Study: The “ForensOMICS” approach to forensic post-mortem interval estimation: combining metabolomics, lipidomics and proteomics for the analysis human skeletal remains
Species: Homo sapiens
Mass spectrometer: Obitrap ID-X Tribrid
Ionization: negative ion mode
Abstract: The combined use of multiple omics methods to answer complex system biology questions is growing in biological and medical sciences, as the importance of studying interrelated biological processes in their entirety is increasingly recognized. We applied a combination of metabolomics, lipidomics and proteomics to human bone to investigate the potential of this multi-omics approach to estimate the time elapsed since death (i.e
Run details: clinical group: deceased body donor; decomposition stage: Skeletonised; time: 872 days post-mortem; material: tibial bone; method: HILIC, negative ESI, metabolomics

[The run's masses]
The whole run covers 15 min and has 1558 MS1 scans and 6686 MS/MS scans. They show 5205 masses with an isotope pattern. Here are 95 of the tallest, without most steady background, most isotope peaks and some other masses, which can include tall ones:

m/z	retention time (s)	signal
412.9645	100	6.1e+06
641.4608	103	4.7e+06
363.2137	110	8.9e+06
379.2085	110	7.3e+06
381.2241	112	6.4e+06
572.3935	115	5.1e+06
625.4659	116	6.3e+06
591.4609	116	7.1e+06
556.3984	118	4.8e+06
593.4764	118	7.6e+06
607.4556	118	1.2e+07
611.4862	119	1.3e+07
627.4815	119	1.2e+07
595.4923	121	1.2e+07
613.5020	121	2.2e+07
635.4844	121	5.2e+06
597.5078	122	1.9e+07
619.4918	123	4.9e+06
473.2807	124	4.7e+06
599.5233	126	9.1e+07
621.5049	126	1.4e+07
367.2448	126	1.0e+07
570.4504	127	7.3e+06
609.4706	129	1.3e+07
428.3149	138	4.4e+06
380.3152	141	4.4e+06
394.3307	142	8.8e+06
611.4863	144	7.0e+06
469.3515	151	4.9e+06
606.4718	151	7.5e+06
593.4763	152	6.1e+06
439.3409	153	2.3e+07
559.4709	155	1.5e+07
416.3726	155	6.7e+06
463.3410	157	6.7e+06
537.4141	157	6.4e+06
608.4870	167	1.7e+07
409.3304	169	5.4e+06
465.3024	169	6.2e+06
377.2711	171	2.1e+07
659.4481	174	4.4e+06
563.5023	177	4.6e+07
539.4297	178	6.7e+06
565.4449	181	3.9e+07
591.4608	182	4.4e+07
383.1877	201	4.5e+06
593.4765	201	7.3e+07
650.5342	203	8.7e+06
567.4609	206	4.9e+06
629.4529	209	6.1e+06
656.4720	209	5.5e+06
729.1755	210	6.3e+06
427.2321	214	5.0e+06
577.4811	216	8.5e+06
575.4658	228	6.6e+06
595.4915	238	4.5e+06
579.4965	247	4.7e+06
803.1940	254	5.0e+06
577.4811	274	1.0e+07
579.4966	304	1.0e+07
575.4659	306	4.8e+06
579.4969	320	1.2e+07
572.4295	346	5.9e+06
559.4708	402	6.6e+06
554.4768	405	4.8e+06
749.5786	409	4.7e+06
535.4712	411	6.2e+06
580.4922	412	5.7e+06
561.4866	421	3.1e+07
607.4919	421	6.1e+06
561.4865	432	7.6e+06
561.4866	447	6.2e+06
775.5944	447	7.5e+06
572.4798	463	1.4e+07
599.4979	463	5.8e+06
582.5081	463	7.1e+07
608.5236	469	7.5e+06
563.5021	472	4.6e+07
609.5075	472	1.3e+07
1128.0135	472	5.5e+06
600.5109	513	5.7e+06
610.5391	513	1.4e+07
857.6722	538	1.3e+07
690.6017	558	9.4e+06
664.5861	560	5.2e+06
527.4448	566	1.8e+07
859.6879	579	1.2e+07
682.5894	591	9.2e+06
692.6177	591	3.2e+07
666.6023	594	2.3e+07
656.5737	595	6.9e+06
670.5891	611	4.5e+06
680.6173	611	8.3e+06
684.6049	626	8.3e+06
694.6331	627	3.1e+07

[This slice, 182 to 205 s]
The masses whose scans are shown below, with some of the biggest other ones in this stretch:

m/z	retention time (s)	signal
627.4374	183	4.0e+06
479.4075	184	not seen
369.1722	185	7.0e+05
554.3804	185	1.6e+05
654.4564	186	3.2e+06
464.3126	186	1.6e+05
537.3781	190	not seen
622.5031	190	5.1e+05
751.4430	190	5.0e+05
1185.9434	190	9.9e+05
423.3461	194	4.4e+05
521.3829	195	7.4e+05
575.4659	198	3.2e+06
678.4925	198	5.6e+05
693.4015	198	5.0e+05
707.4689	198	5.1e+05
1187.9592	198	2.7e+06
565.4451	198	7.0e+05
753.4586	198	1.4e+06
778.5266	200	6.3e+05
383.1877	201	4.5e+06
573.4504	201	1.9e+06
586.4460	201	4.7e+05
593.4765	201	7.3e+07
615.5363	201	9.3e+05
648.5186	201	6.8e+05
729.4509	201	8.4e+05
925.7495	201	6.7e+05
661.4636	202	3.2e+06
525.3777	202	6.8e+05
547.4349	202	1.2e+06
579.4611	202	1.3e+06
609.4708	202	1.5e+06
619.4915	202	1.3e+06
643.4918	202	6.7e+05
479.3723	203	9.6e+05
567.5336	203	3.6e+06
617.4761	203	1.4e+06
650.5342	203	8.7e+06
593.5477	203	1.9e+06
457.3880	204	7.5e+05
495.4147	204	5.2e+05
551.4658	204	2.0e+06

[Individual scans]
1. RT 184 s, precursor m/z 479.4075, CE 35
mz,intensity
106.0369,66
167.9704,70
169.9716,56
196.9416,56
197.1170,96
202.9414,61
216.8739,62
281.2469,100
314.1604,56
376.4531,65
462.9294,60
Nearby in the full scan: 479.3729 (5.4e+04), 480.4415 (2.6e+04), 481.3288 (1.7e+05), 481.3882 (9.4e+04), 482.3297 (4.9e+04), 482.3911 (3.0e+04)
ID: Tentative composition C30H55O4-. A better scan would help confirm this. Some main peaks are unassigned, so the spectrum may be mixed.

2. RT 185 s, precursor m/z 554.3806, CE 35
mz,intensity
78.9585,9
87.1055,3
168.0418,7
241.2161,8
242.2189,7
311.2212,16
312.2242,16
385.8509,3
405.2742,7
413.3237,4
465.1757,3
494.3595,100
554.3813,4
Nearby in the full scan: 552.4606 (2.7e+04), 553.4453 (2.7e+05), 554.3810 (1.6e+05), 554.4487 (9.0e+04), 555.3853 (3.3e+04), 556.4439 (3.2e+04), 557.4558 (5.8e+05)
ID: Tentatively the lipid LPC O-18:0 (C26H56NO6P, [M+HCOO]-). A better scan would help confirm this.
Peaks: 554.3813: C27H57NO8P- (precursor); 494.3595: C25H53NO6P- loss of C2H4O2; 405.2742: C21H42O5P-; 241.2161: C15H29O2-; 168.0418: C4H11NO4P-; 78.9585: O3P-

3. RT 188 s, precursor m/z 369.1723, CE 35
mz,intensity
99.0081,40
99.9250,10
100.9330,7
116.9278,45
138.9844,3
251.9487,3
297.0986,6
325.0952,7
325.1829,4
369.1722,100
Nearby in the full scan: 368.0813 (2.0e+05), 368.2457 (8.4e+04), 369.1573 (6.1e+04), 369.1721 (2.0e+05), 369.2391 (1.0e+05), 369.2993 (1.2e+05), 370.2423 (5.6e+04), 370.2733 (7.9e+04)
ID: Ion formula C22H25O5-; adduct and structure open. A better scan would help confirm this. The spectrum may be mixed.

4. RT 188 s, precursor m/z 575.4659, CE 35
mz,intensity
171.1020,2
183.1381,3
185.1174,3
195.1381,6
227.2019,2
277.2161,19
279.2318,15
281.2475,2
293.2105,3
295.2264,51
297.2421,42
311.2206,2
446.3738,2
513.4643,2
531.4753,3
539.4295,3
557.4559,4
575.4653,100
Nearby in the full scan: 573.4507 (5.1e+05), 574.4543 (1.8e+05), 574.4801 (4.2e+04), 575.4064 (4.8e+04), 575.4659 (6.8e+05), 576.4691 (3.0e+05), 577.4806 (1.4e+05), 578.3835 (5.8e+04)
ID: Ion formula C36H63O5-; adduct and structure open. Class: Fatty Acyls.
Peaks: 575.4653: C36H63O5- (precursor); 557.4559: C36H61O4- loss of H2O; 531.4753: C35H63O3- loss of CO2; 513.4643: C35H61O2- loss of CH2O3; 311.2206: C18H31O4-; 297.2421: C18H33O3-; 295.2264: C18H31O3-; 293.2105: C18H29O3-; 279.2318: C18H31O2-; 277.2161: C18H29O2-; 195.1381: C12H19O2-; 185.1174: C10H17O3-; 183.1381: C11H19O2-; 171.1020: C9H15O3-

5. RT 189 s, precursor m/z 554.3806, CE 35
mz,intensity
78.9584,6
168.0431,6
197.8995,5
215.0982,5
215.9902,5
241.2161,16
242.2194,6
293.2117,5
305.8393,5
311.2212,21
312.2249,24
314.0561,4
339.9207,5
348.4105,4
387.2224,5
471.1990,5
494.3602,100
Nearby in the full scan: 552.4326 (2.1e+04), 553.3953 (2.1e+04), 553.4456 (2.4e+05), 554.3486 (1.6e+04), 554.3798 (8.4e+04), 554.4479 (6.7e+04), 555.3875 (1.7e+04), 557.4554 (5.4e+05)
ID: Tentatively the lipid LPC O-18:0 (C26H56NO6P, [M+HCOO]-). A better scan would help confirm this.
Peaks: 494.3602: C25H53NO6P- loss of C2H4O2; 293.2117: C18H29O3-; 241.2161: C15H29O2-; 215.9902: C3H7NO8P-; 168.0431: C4H11NO4P-; 78.9584: O3P-

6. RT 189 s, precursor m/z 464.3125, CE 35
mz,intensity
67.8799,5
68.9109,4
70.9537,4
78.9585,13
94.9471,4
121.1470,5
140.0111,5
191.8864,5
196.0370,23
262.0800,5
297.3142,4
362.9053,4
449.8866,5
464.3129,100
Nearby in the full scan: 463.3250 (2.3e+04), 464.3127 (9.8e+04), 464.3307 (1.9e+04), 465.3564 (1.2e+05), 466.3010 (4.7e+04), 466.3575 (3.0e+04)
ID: Tentatively the lipid LPE O-18:1 (C23H48NO6P, [M-H]-). A better scan would help confirm this.
Peaks: 464.3129: C23H47NO6P- (precursor); 297.3142: C20H41O-; 196.0370: C5H11NO5P-; 140.0111: C2H7NO4P-; 78.9585: O3P-

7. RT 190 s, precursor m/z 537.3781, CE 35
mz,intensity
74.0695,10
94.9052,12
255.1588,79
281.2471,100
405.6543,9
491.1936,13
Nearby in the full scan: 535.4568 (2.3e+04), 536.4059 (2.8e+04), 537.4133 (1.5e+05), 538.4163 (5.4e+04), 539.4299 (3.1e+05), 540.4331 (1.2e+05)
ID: Tentative composition C31H53O7-.
Peaks: 281.2471: C18H33O2-; 255.1588: C14H23O4-

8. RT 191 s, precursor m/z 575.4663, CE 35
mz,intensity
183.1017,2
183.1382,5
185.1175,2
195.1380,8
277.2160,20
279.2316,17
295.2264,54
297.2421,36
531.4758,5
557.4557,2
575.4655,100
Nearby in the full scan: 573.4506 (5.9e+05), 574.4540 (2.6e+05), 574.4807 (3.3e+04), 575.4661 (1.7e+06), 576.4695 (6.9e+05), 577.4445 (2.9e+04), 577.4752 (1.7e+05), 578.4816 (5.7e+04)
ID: Ion formula C36H63O5-; adduct and structure open. Class: Fatty Acyls.
Peaks: 575.4655: C36H63O5- (precursor); 557.4557: C36H61O4- loss of H2O; 531.4758: C35H63O3- loss of CO2; 297.2421: C18H33O3-; 295.2264: C18H31O3-; 279.2316: C18H31O2-; 277.2160: C18H29O2-; 195.1380: C12H19O2-; 183.1382: C11H19O2-; 183.1017: C10H15O3-

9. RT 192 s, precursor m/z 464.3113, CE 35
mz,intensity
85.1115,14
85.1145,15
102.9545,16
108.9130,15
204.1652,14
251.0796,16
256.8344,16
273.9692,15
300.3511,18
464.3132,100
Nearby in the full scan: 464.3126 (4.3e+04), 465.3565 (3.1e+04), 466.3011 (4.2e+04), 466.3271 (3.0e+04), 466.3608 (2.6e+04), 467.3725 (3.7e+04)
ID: Tentative composition C23H47NO6P-. A better scan would help confirm this.

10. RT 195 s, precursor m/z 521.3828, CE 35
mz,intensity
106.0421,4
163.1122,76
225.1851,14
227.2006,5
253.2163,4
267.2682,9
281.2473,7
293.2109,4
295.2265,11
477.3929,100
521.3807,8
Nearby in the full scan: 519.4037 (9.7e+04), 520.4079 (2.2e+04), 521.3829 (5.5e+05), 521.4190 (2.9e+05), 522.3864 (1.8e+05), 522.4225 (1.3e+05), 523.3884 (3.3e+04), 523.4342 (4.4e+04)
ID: Tentative composition C31H53O6-.
Peaks: 521.3807: C31H53O6- (precursor); 477.3929: C30H53O4- loss of CO2; 295.2265: C18H31O3-; 281.2473: C18H33O2-; 267.2682: C18H35O-; 253.2163: C16H29O2-; 227.2006: C14H27O2-; 225.1851: C14H25O2-; 163.1122: C11H15O-

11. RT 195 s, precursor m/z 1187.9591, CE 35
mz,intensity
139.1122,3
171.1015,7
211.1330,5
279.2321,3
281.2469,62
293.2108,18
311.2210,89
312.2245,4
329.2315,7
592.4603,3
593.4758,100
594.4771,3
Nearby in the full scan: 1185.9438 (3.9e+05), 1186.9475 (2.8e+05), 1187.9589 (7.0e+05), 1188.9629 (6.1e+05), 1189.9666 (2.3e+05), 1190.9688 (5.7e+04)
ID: Ion formula C72H131O12-; adduct and structure open. Class: Fatty Acyls. This ion alone may not settle the call.
Peaks: 329.2315: C18H33O5-; 311.2210: C18H31O4-; 293.2108: C18H29O3-; 281.2469: C18H33O2-; 211.1330: C12H19O3-; 171.1015: C9H15O3-

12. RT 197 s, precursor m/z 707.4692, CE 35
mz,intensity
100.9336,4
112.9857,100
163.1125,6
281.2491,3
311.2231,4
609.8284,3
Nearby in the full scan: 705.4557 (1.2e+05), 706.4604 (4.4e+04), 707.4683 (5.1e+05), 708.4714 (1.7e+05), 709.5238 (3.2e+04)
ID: Ion formula C38H66F3O8-; adduct and structure open. Class: Fatty Acyls. This ion alone may not settle the call.
Peaks: 112.9857: C2F3O2-

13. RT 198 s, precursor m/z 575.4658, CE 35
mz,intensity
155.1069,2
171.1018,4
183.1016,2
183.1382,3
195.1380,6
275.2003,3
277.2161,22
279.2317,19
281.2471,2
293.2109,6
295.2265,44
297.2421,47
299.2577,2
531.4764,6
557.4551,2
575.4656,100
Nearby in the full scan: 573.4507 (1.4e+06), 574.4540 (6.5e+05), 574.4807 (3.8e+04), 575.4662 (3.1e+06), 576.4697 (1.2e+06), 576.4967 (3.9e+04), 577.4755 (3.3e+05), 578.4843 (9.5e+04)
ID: Ion formula C36H63O5-; adduct and structure open. Class: Fatty Acyls.
Peaks: 575.4656: C36H63O5- (precursor); 557.4551: C36H61O4- loss of H2O; 531.4764: C35H63O3- loss of CO2; 299.2577: C18H35O3-; 297.2421: C18H33O3-; 295.2265: C18H31O3-; 293.2109: C18H29O3-; 281.2471: C18H33O2-; 279.2317: C18H31O2-; 277.2161: C18H29O2-; 275.2003: C18H27O2-; 195.1380: C12H19O2-; 183.1382: C11H19O2-; 183.1016: C10H15O3-; 171.1018: C9H15O3-

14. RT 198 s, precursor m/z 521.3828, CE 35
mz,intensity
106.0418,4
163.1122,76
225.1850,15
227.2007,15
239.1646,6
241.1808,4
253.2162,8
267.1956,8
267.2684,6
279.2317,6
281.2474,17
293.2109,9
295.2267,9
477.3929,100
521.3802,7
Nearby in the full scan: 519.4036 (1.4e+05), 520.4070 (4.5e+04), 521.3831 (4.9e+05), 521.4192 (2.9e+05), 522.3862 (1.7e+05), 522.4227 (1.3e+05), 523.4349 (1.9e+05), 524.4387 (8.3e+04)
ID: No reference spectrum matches. Ranked ion formulas (unconfirmed): C31H53O6-, score 0.67. Top candidate: [M-H]- of C31H54O6. Assuming C31H53O6-: assigned ions: 477.3929 C30H53O4-, 295.2267 C18H31O3-, 293.2109 C18H29O3-, 281.2474 C18H33O2-, 279.2317 C18H31O2-, 267.2684 C18H35O-, 267.1956 C16H27O3-, 253.2162 C16H29O2-, 239.1646 C14H23O3-, 227.2007 C14H27O2-, 225.1850 C14H25O2-, 163.1122 C11H15O-. Neutral losses: CO2 to 477.3929.

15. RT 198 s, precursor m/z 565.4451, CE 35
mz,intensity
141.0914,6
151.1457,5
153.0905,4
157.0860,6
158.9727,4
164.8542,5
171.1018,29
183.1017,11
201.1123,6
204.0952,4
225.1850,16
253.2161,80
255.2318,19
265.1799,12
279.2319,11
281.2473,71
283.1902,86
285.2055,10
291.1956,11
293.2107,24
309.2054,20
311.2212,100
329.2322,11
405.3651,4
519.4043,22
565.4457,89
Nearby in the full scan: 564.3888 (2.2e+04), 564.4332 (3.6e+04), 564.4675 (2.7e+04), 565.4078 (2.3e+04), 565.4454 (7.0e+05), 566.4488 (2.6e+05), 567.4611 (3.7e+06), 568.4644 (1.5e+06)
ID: Tentative composition C34H61O6-. This ion alone may not settle the call.
Peaks: 565.4457: C34H61O6- (precursor); 519.4043: C32H55O5- loss of C2H6O; 329.2322: C18H33O5-; 311.2212: C18H31O4-; 309.2054: C18H29O4-; 293.2107: C18H29O3-; 291.1956: C18H27O3-; 285.2055: C16H29O4-; 283.1902: C16H27O4-; 281.2473: C18H33O2-; 279.2319: C18H31O2-; 265.1799: C16H25O3-; 255.2318: C16H31O2-; 253.2161: C16H29O2-; 225.1850: C14H25O2-; 201.1123: C10H17O4-; 183.1017: C10H15O3-; 171.1018: C9H15O3-; 157.0860: C8H13O3-; 153.0905: C9H13O2-; 141.0914: C8H13O2-

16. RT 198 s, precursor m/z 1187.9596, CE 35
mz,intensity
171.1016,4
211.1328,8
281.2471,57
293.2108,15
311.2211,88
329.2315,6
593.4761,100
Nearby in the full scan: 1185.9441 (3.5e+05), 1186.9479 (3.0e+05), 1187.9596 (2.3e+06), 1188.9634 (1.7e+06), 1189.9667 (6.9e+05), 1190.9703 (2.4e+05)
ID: Ion formula C72H131O12-; adduct and structure open. Class: Fatty Acyls. This ion alone may not settle the call.
Peaks: 329.2315: C18H33O5-; 311.2211: C18H31O4-; 293.2108: C18H29O3-; 281.2471: C18H33O2-; 211.1328: C12H19O3-

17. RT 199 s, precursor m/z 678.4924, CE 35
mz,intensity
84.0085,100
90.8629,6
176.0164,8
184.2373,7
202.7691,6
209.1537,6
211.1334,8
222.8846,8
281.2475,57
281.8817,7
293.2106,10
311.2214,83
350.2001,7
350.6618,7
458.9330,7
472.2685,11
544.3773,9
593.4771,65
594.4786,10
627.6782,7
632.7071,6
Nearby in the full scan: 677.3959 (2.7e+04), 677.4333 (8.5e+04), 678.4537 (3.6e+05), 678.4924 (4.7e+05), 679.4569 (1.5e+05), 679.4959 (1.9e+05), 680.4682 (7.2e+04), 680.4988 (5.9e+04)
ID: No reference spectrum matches. Ranked ion formulas (unconfirmed): C39H68NO8-, score 0.64. Top candidate: [M-H]- of C39H69NO8. Assuming C39H68NO8-: fragments: 593.4771 C36H65O6-, 311.2214 C18H31O4-, 293.2106 C18H29O3-, 281.2475 C18H33O2-, 211.1334 C12H19O3-, 209.1537 C13H21O2-, 84.0085 C3H2NO2-.

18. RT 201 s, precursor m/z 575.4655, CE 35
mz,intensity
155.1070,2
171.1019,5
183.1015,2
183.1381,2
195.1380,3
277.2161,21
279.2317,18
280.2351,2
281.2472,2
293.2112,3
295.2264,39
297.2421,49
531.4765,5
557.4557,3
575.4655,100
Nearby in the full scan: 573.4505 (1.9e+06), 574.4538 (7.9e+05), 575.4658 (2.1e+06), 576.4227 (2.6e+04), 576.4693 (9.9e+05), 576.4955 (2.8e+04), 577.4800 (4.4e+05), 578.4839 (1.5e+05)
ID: Ion formula C36H63O5-; adduct and structure open. Class: Fatty Acyls.
Peaks: 575.4655: C36H63O5- (precursor); 557.4557: C36H61O4- loss of H2O; 531.4765: C35H63O3- loss of CO2; 297.2421: C18H33O3-; 295.2264: C18H31O3-; 293.2112: C18H29O3-; 279.2317: C18H31O2-; 277.2161: C18H29O2-; 195.1380: C12H19O2-; 183.1381: C11H19O2-; 171.1019: C9H15O3-

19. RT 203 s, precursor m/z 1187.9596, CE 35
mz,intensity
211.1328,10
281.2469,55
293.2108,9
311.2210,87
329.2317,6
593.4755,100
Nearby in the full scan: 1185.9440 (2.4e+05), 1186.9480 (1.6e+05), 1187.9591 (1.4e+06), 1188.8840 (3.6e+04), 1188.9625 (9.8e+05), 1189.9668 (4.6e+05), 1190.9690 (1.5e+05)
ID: Ion formula C72H131O12-; adduct and structure open. Class: Fatty Acyls. This ion alone may not settle the call.
Peaks: 329.2317: C18H33O5-; 311.2210: C18H31O4-; 293.2108: C18H29O3-; 281.2469: C18H33O2-; 211.1328: C12H19O3-

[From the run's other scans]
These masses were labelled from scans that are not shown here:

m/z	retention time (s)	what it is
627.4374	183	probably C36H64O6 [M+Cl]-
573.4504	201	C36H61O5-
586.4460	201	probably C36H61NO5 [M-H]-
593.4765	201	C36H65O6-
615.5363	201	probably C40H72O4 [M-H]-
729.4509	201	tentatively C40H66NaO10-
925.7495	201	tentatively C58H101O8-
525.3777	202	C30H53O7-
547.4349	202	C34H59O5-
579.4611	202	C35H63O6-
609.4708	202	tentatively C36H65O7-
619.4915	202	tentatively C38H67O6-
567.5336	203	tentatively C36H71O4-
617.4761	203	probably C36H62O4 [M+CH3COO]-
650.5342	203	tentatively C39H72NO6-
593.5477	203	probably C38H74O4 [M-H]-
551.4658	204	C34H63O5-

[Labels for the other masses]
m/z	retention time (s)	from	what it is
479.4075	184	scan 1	tentatively C30H55O4- (the spectrum may be mixed) (not in the survey scan, so doubtful)
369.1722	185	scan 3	probably C22H25O5- (the spectrum may be mixed)
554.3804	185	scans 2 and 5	tentatively LPC O-18:0, C26H56NO6P [M+HCOO]-
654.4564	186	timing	probably [M+NO3]- of the molecule that gives 627.4374 (C36H64O6)
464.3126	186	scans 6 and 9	tentatively LPE O-18:1, C23H48NO6P [M-H]-
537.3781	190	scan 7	tentatively C31H53O7- (not in the survey scan, so doubtful)
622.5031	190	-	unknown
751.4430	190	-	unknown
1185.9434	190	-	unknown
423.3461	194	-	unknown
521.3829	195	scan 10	tentatively C31H53O6-
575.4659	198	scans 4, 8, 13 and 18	C36H63O5-
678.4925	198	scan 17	unknown
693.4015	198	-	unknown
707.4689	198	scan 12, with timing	probably [M+CF3COO]- of the molecule that gives 593.4765 (C36H66O6)
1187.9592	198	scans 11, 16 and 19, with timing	probably [2M-H]- of the molecule that gives 593.4765 (C36H66O6)
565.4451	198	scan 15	tentatively C34H61O6-
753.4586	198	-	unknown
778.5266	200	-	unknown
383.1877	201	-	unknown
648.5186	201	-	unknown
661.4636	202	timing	probably [M-H+HCOONa]- of the molecule that gives 593.4765 (C36H66O6)
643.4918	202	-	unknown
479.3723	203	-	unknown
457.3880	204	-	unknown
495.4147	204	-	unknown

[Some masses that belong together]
- At 183 s, 2 masses probably come from one molecule, C36H64O6: 627.4374 [M+Cl]- and 654.4564 [M+NO3]-.
- At 201 s, 4 masses probably come from one molecule, C36H66O6: 593.4765 [M-H]-, 661.4636 [M-H+HCOONa]-, 707.4689 [M+CF3COO]- and 1187.9592 [2M-H]-.